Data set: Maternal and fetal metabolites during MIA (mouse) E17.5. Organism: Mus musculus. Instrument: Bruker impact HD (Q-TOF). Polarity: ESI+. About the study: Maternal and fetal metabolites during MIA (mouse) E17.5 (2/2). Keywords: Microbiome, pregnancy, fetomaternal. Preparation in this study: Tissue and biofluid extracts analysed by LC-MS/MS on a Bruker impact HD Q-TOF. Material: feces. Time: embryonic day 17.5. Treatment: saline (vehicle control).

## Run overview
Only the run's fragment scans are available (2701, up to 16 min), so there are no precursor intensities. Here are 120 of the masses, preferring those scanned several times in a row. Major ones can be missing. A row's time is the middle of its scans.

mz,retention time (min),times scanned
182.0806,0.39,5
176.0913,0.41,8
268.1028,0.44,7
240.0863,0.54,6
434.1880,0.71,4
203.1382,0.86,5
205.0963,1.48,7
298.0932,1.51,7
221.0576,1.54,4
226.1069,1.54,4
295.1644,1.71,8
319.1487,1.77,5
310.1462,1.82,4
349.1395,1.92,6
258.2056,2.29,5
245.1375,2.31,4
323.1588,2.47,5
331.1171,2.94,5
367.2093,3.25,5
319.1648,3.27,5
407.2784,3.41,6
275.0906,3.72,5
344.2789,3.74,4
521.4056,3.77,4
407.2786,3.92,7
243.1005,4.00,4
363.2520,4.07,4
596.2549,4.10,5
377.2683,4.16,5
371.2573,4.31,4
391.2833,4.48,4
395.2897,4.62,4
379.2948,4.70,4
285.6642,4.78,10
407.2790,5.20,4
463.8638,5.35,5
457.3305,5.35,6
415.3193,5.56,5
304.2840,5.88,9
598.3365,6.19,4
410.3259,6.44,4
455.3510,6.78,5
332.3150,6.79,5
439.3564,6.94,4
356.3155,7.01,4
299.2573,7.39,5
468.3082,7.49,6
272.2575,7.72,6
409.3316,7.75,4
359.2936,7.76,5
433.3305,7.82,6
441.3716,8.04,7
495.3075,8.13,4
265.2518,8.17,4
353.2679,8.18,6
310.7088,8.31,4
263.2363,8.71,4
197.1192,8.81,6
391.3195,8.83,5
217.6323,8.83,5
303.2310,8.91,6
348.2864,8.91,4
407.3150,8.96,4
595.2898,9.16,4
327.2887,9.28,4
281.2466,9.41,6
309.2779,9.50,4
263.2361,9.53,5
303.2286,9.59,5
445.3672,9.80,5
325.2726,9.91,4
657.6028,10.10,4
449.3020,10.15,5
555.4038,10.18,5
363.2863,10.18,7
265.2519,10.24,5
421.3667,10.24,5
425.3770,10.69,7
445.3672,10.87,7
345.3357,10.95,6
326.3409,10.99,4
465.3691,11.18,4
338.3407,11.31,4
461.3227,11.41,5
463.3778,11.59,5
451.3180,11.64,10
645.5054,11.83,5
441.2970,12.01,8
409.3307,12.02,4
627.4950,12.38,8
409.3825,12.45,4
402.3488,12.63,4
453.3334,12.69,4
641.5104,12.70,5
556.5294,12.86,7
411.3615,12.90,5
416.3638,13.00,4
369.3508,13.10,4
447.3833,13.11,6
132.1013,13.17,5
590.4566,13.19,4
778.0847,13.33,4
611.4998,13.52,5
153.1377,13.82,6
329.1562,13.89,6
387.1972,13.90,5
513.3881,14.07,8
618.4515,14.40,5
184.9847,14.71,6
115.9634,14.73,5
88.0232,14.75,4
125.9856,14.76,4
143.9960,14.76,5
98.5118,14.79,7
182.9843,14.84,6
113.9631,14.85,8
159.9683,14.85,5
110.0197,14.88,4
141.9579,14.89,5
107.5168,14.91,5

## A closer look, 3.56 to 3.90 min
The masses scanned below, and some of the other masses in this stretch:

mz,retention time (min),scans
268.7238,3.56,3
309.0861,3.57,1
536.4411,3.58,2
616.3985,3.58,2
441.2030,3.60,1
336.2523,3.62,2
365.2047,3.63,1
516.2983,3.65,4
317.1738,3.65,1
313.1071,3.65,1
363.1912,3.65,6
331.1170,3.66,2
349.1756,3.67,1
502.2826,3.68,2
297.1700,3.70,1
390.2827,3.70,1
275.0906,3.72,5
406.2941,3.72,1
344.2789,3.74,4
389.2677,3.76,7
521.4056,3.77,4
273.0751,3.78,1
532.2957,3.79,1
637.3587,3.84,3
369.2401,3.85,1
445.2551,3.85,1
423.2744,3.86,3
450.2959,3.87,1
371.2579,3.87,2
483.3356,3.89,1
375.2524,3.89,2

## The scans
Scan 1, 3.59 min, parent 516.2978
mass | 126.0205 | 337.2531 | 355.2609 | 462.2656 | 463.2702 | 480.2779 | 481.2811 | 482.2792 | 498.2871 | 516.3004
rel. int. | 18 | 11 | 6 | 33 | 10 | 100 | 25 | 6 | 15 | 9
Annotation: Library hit: taurohyocholic acid; C26H45NO7S; [M+H]+; CC(CCC(=O)NCCS(=O)(=O)O)C1CCC2C3C(O)C(O)C4CC(O)CCC4(C)C3CCC12C. Compound class: Lipids and lipid-like molecules / Steroids and steroid derivatives.
Annotated peaks: 126.0205 = C2H8NO3S+; 355.2609 = C24H35O2+; 462.2656 = C26H40NO4S+ (3 H2O lost); 480.2779 = C26H42NO5S+ (2 H2O lost); 498.2871 = C26H44NO6S+ (H2O lost); 516.3004 = C26H46NO7S+ (precursor)

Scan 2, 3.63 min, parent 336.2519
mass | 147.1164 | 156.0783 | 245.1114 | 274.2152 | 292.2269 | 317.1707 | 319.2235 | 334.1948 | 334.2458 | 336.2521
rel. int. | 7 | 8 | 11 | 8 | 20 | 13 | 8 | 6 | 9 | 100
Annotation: Tentative composition C20H34NO3+.

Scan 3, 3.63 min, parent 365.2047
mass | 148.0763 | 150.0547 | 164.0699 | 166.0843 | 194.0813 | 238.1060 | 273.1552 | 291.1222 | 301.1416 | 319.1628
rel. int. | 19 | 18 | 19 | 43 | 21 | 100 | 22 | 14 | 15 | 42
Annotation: Tentative composition C19H29N2O5+. Estimated probability 0.55.
Annotated peaks: 150.0547 = C8H8NO2+; 164.0699 = C9H10NO2+; 166.0843 = C9H12NO2+; 194.0813 = C10H12NO3+; 238.1060 = C12H16NO4+; 291.1222 = C16H19O5+ (C3H10N2 lost); 301.1416 = C18H21O4+; 319.1628 = C17H23N2O4+ (C2H6O lost)

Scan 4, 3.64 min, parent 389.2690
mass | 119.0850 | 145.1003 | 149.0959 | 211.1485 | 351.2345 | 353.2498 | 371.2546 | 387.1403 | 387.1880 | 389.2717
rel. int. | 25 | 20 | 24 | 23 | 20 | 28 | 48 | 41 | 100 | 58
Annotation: Fragments with one fitting formula: 149.0959 C10H13O+, 145.1003 C11H13+, 119.0850 C9H11+. Formula: undetermined. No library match.

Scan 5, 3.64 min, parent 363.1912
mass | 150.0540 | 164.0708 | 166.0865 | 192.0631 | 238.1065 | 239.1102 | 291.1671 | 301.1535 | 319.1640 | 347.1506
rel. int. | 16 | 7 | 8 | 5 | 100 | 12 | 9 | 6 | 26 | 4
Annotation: Tentative composition C19H27N2O5+. Estimated probability 0.51.
Annotated peaks: 150.0540 = C8H8NO2+; 164.0708 = C9H10NO2+; 166.0865 = C9H12NO2+; 238.1065 = C12H16NO4+; 291.1671 = C16H23N2O3+ (C3H4O2 lost); 301.1535 = C17H21N2O3+ (C2H6O2 lost); 319.1640 = C17H23N2O4+ (C2H4O lost)

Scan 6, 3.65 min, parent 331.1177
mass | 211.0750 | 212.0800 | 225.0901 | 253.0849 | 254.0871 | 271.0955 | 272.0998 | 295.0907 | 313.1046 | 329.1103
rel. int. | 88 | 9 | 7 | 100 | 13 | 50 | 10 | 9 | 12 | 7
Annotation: Likely formula C18H18O6 ([M+H]+, ion C18H19O6+). A better scan would help confirm this. Estimated probability 0.74.
Annotated peaks: 211.0750 = C14H11O2+; 225.0901 = C15H13O2+; 253.0849 = C16H13O3+ (C2H6O3 lost); 271.0955 = C16H15O4+ (C2H4O2 lost); 313.1046 = C18H17O5+ (H2O lost)

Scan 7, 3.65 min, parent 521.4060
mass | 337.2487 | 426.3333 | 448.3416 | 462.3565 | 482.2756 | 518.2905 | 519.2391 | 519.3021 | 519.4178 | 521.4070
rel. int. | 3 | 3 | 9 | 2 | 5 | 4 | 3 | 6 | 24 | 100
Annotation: Formula: undetermined. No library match.

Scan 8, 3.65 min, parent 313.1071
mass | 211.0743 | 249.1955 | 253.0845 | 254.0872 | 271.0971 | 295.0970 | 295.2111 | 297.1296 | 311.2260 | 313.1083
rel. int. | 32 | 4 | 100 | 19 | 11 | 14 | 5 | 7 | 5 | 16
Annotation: Appears at about the same time as scan 6, and together they fit one molecule, C18H18O6, as [M+H]+ there and [M+H-H2O]+ here. That would make the ion C18H17O5+.
Annotated peaks: 211.0743 = C14H11O2+; 253.0845 = C16H13O3+ (C2H4O2 lost); 271.0971 = C16H15O4+ (C2H2O lost); 295.0970 = C18H15O4+ (H2O lost); 313.1083 = C18H17O5+ (precursor)

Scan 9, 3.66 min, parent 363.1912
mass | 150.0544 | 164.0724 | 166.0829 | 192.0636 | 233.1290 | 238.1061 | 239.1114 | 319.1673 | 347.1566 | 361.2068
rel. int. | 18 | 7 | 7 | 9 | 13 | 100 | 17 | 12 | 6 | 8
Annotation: Tentative composition C19H27N2O5+. Estimated probability 0.60.
Annotated peaks: 150.0544 = C8H8NO2+; 192.0636 = C10H10NO3+; 233.1290 = C13H17N2O2+; 238.1061 = C12H16NO4+; 347.1566 = C18H23N2O5+ (CH4 lost)

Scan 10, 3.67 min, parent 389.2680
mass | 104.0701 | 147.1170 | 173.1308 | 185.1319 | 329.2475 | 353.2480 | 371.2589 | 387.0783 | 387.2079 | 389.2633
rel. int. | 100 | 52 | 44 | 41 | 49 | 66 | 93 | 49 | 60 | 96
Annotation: Neutral losses: 2 H2O to 353.2480, C2H4O2 to 329.2475. Fragments with one fitting formula: 147.1170 C11H15+, 104.0701 C4H10NO2+. Formula: undetermined. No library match.

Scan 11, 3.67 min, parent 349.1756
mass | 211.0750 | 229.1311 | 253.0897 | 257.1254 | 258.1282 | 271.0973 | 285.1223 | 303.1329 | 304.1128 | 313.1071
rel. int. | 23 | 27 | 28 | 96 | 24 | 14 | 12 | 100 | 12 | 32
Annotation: Tentative composition C18H25N2O5+. Estimated probability 0.60.
Annotated peaks: 229.1311 = C14H17N2O+; 285.1223 = C16H17N2O3+; 303.1329 = C16H19N2O4+ (C2H6O lost)

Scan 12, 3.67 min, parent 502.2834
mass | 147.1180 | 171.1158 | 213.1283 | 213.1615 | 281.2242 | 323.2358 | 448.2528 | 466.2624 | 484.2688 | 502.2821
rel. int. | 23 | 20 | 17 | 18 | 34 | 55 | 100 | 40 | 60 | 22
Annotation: [M+H]+ of C25H43NO7S; a weak lead is CC(CC(=O)NCCS(=O)(=O)O)C1CCC2C3C(O)CC4CC(O)CCC4(C)C3CC(O)C12C or something close to it. Estimated probability 0.50. Class: Steroids and steroid derivatives.
Annotated peaks: 171.1158 = C13H15+; 213.1283 = C12H21OS+; 213.1615 = C16H21+; 323.2358 = C23H31O+; 448.2528 = C25H38NO4S+ (3 H2O lost); 466.2624 = C25H40NO5S+ (2 H2O lost); 484.2688 = C25H42NO6S+ (H2O lost); 502.2821 = C25H44NO7S+ (precursor)

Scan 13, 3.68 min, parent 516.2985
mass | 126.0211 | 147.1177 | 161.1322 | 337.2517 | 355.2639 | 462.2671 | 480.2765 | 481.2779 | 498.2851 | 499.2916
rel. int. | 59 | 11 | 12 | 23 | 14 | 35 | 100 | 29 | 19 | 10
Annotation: taurohyocholic acid, CC(CCC(=O)NCCS(=O)(=O)O)C1CCC2C3C(O)C(O)C4CC(O)CCC4(C)C3CCC12C or a close isomer (C26H45NO7S, [M+H]+). Estimated probability 0.93. Class: Steroids and steroid derivatives.
Ranked candidates for C26H45NO7S [M+H]+: taurohyocholic acid, CC(CCC(=O)NCCS(=O)(=O)O)C1CCC2C3C(O)C(O)C4CC(O)CCC4(C)C3CCC12C, p=28%; CC(CCC(=O)NCCS(=O)(=O)O)C1CCC2C3CC(O)C4CC(O)CCC4(C)C3CC(O)C12C, p=7%; CC(CCC(=O)NCCS(=O)(=O)O)C1CCC2C3(O)CCC4CC(O)CCC4(C)C3CC(O)C12C, p=5%; something else, p=60%
Annotated peaks: 126.0211 = C2H8NO3S+; 161.1322 = C12H17+; 337.2517 = C24H33O+; 462.2671 = C26H40NO4S+ (3 H2O lost); 480.2765 = C26H42NO5S+ (2 H2O lost); 498.2851 = C26H44NO6S+ (H2O lost); 499.2916 = C26H45NO6S+•

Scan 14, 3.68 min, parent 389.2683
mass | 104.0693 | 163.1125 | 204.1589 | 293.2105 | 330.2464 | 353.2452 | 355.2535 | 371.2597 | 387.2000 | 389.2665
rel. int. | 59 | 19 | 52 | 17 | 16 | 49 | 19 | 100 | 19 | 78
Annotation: Likely formula C24H36O4 ([M+H]+, ion C24H37O4+). Much of the strong signal is not assigned to this ion.

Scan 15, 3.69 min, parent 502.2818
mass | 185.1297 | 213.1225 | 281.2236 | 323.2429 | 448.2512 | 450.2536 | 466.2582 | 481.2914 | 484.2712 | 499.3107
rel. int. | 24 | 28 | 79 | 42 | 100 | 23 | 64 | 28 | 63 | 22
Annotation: [M+H]+ of C25H43NO7S; a weak lead is CC(CC(=O)NCCS(=O)(=O)O)C1CCC2C3C(O)CC4CC(O)CCC4(C)C3CC(O)C12C or something close to it.

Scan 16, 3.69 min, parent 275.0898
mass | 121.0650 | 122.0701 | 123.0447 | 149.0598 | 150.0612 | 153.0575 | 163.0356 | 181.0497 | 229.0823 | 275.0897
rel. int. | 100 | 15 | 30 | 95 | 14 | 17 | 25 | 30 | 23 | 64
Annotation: Composition C15H15O5+; not identified further. A better scan would help confirm this. Estimated probability 0.94.
Annotated peaks: 121.0650 = C8H9O+; 149.0598 = C9H9O2+; 181.0497 = C9H9O4+ (C6H6O lost); 275.0897 = C15H15O5+ (precursor)

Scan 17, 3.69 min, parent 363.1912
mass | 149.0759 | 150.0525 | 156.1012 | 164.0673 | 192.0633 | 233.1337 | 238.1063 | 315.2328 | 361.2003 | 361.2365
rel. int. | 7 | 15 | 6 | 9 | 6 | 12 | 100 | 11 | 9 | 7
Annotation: Candidate ion formulas, none certain: C19H27N2O5+, score 0.10. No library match.

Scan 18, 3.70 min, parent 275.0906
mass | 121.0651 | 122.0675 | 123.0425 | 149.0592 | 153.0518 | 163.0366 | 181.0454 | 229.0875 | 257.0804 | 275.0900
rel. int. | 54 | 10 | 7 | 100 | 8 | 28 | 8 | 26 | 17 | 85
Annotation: Composition C15H15O5+; not identified further. A better scan would help confirm this. Estimated probability 0.95.
Annotated peaks: 121.0651 = C8H9O+; 123.0425 = C7H7O2+; 149.0592 = C9H9O2+; 257.0804 = C15H13O4+ (H2O lost); 275.0900 = C15H15O5+ (precursor)

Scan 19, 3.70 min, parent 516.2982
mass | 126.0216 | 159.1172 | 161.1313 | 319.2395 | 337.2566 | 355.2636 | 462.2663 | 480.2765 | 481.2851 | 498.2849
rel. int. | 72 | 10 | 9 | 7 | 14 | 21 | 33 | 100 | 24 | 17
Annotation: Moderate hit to taurohyocholic acid, CC(CCC(=O)NCCS(=O)(=O)O)C1CCC2C3C(O)C(O)C4CC(O)CCC4(C)C3CCC12C; C26H45NO7S as [M+H]+. The formula is firmer than the structure. (Lipids and lipid-like molecules > Steroids and steroid derivatives).
Annotated peaks: 126.0216 = C2H8NO3S+; 159.1172 = C12H15+; 161.1313 = C12H17+; 319.2395 = C24H31+; 462.2663 = C26H40NO4S+ (3 H2O lost); 480.2765 = C26H42NO5S+ (2 H2O lost)

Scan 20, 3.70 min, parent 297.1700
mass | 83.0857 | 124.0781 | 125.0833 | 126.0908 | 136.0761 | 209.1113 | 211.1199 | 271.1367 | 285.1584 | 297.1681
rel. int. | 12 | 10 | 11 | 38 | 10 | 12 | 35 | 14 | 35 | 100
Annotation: Fragments with one fitting formula: 136.0761 C8H10NO+, 83.0857 C6H11+. Often a marker: 136.0761 (tyrosine immonium); isomers are possible. Formula: undetermined. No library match.

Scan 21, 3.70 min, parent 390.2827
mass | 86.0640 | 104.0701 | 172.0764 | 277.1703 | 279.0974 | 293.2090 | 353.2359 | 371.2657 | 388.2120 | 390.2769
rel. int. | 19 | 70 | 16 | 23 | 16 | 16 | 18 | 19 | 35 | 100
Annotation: Fragments with one fitting formula: 104.0701 C4H10NO2+. Formula: undetermined. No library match.

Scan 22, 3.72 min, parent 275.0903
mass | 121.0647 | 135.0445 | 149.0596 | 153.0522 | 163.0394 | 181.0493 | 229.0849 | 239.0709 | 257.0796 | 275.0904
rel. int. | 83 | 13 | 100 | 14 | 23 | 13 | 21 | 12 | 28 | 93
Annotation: Likely formula C15H14O5 ([M+H]+, ion C15H15O5+). Estimated probability 0.96. Class: Stilbenes.
Ranked candidates for C15H14O5 [M+H]+: 6'-Hydroxy-O-desmethylangolensin, CC(C(=O)c1c(O)cc(O)cc1O)c1ccc(O)cc1, p=27%; 3'-Hydroxy-O-desmethylangolensin, CC(C(=O)c1ccc(O)c(O)c1O)c1ccc(O)cc1, p=17%; 5'-Hydroxy-O-desmethylangolensin, CC(C(=O)c1cc(O)c(O)cc1O)c1ccc(O)cc1, p=14%; 2,5-dihydroxy-4-[1-(4-hydroxyphenyl)ethyl]benzoic acid, CC(c1ccc(O)cc1)c1cc(O)c(C(=O)O)cc1O, p=4%; something else, p=38%
Annotated peaks: 121.0647 = C8H9O+; 135.0445 = C8H7O2+; 149.0596 = C9H9O2+; 163.0394 = C9H7O3+; 181.0493 = C9H9O4+ (C6H6O lost); 229.0849 = C14H13O3+ (CH2O2 lost); 257.0796 = C15H13O4+ (H2O lost); 275.0904 = C15H15O5+ (precursor)

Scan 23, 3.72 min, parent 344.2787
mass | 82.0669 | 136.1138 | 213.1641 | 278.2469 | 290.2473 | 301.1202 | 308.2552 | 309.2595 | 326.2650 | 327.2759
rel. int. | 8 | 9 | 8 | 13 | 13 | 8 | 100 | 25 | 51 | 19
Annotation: Composition C19H38NO4+; not identified further. Estimated probability 1.00.
Annotated peaks: 213.1641 = C16H21+; 278.2469 = C18H32NO+; 290.2473 = C19H32NO+ (3 H2O lost); 308.2552 = C19H34NO2+ (2 H2O lost)

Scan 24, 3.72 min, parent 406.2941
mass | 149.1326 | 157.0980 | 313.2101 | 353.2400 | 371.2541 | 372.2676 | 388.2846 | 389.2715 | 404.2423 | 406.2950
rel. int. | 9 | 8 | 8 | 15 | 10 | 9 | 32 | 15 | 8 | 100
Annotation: Composition C24H40NO4+; not identified further.

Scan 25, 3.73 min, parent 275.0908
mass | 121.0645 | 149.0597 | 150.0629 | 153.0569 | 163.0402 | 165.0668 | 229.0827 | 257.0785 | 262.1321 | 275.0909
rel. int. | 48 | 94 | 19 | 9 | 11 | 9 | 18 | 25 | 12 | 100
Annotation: Likely formula C15H14O5 ([M+H]+, ion C15H15O5+). Estimated probability 0.82.
Annotated peaks: 121.0645 = C8H9O+; 149.0597 = C9H9O2+; 257.0785 = C15H13O4+ (H2O lost); 275.0909 = C15H15O5+ (precursor)

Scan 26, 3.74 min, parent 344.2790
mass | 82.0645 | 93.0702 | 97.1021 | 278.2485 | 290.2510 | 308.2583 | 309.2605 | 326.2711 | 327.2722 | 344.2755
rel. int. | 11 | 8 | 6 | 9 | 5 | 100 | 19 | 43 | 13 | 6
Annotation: Composition C19H38NO4+; not identified further. A better scan would help confirm this. Estimated probability 0.96.
Annotated peaks: 82.0645 = C5H8N+; 93.0702 = C7H9+; 278.2485 = C18H32NO+; 308.2583 = C19H34NO2+ (2 H2O lost); 344.2755 = C19H38NO4+ (precursor)

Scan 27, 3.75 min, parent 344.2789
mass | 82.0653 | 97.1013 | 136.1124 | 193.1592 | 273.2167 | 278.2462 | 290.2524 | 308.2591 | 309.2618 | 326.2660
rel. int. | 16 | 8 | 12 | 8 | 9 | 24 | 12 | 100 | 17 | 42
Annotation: Composition C19H38NO4+; not identified further. Estimated probability 1.00.
Annotated peaks: 82.0653 = C5H8N+; 97.1013 = C7H13+; 136.1124 = C9H14N+; 278.2462 = C18H32NO+; 308.2591 = C19H34NO2+ (2 H2O lost); 326.2660 = C19H36NO3+ (H2O lost)

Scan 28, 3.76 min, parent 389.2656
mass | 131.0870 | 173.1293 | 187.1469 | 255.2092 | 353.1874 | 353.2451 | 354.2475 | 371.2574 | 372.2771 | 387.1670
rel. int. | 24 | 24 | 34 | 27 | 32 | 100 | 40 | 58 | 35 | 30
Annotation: Composition C24H37O4+; not identified further. A better scan would help confirm this.

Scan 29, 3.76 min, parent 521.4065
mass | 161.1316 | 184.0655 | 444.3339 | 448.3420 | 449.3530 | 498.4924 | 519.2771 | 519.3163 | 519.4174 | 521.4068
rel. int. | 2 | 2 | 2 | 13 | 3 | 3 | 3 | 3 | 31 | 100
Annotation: Fragments with one fitting formula: 161.1316 C12H17+. Formula: undetermined. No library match.

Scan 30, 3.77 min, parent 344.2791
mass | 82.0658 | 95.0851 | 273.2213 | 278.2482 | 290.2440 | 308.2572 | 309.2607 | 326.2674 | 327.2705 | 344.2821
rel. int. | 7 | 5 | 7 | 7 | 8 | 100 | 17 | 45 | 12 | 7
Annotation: Composition C19H38NO4+; not identified further. Estimated probability 1.00.
Annotated peaks: 82.0658 = C5H8N+; 95.0851 = C7H11+; 273.2213 = C19H29O+; 278.2482 = C18H32NO+; 308.2572 = C19H34NO2+ (2 H2O lost); 326.2674 = C19H36NO3+ (H2O lost)

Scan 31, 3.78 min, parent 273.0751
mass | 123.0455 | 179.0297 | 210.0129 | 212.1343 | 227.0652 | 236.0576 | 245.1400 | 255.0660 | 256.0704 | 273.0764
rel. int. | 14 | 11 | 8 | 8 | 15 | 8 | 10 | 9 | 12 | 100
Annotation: Composition C15H13O5+; not identified further.

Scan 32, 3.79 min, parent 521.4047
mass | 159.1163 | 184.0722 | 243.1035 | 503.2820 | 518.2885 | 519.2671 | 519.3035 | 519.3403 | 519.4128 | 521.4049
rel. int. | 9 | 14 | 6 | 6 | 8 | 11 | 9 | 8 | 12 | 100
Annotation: Fragments with one fitting formula: 159.1163 C12H15+. Formula: undetermined. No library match.

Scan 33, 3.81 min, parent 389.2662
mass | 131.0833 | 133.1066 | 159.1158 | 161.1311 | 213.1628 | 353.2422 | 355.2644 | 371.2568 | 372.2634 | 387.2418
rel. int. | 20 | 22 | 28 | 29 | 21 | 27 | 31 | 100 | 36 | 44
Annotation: Composition C24H37O4+; not identified further. A better scan would help confirm this.

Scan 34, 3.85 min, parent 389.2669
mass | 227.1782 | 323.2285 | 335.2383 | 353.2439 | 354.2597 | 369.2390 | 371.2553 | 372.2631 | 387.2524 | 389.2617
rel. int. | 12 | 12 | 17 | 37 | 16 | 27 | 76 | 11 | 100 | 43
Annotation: Tentative composition C24H37O4+.

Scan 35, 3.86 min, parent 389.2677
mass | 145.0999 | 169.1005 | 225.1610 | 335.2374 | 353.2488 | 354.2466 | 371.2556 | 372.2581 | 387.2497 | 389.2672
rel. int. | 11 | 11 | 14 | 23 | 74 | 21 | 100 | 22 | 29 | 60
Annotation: Composition C24H37O4+; not identified further.

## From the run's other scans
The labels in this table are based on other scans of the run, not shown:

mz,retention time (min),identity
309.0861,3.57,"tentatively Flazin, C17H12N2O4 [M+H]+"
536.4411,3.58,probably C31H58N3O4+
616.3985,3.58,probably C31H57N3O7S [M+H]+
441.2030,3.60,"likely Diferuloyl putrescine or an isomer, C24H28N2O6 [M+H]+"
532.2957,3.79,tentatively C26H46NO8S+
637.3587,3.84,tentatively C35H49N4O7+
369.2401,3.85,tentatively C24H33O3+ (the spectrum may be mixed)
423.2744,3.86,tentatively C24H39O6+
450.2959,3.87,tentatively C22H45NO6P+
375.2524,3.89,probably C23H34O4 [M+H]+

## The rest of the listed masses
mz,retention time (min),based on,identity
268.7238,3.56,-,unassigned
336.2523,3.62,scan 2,tentatively C20H34NO3+
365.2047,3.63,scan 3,tentatively C19H29N2O5+
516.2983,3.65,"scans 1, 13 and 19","putatively taurohyocholic acid, C26H45NO7S [M+H]+"
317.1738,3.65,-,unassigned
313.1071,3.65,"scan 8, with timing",probably [M+H-H2O]+ of the molecule that gives 331.1170 (C18H18O6)
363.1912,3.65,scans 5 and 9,tentatively C19H27N2O5+
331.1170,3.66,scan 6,probably C18H18O6 [M+H]+
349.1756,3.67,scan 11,tentatively C18H25N2O5+
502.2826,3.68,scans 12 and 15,"tentatively CC(CC(=O)NCCS(=O)(=O)O)C1CCC2C3C(O)CC4CC(O)CCC4(C)C3CC(O)C12C or an isomer, C25H43NO7S [M+H]+"
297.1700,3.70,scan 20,unassigned
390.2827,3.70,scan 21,unassigned
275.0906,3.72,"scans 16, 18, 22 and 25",probably C15H14O5 [M+H]+
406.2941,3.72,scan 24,probably C24H40NO4+
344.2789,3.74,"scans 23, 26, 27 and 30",C19H38NO4+
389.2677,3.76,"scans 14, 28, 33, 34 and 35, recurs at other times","probably C24H36O4 [M+H]+ (the spectrum may be mixed) (perhaps background, or a peak's tail)"
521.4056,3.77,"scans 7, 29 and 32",unassigned
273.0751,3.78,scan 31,probably C15H13O5+
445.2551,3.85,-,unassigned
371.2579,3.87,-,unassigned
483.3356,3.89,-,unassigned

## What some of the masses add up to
- At 3.66 min, 2 masses probably come from one molecule, C18H18O6: 331.1170 [M+H]+ and 313.1071 [M+H-H2O]+.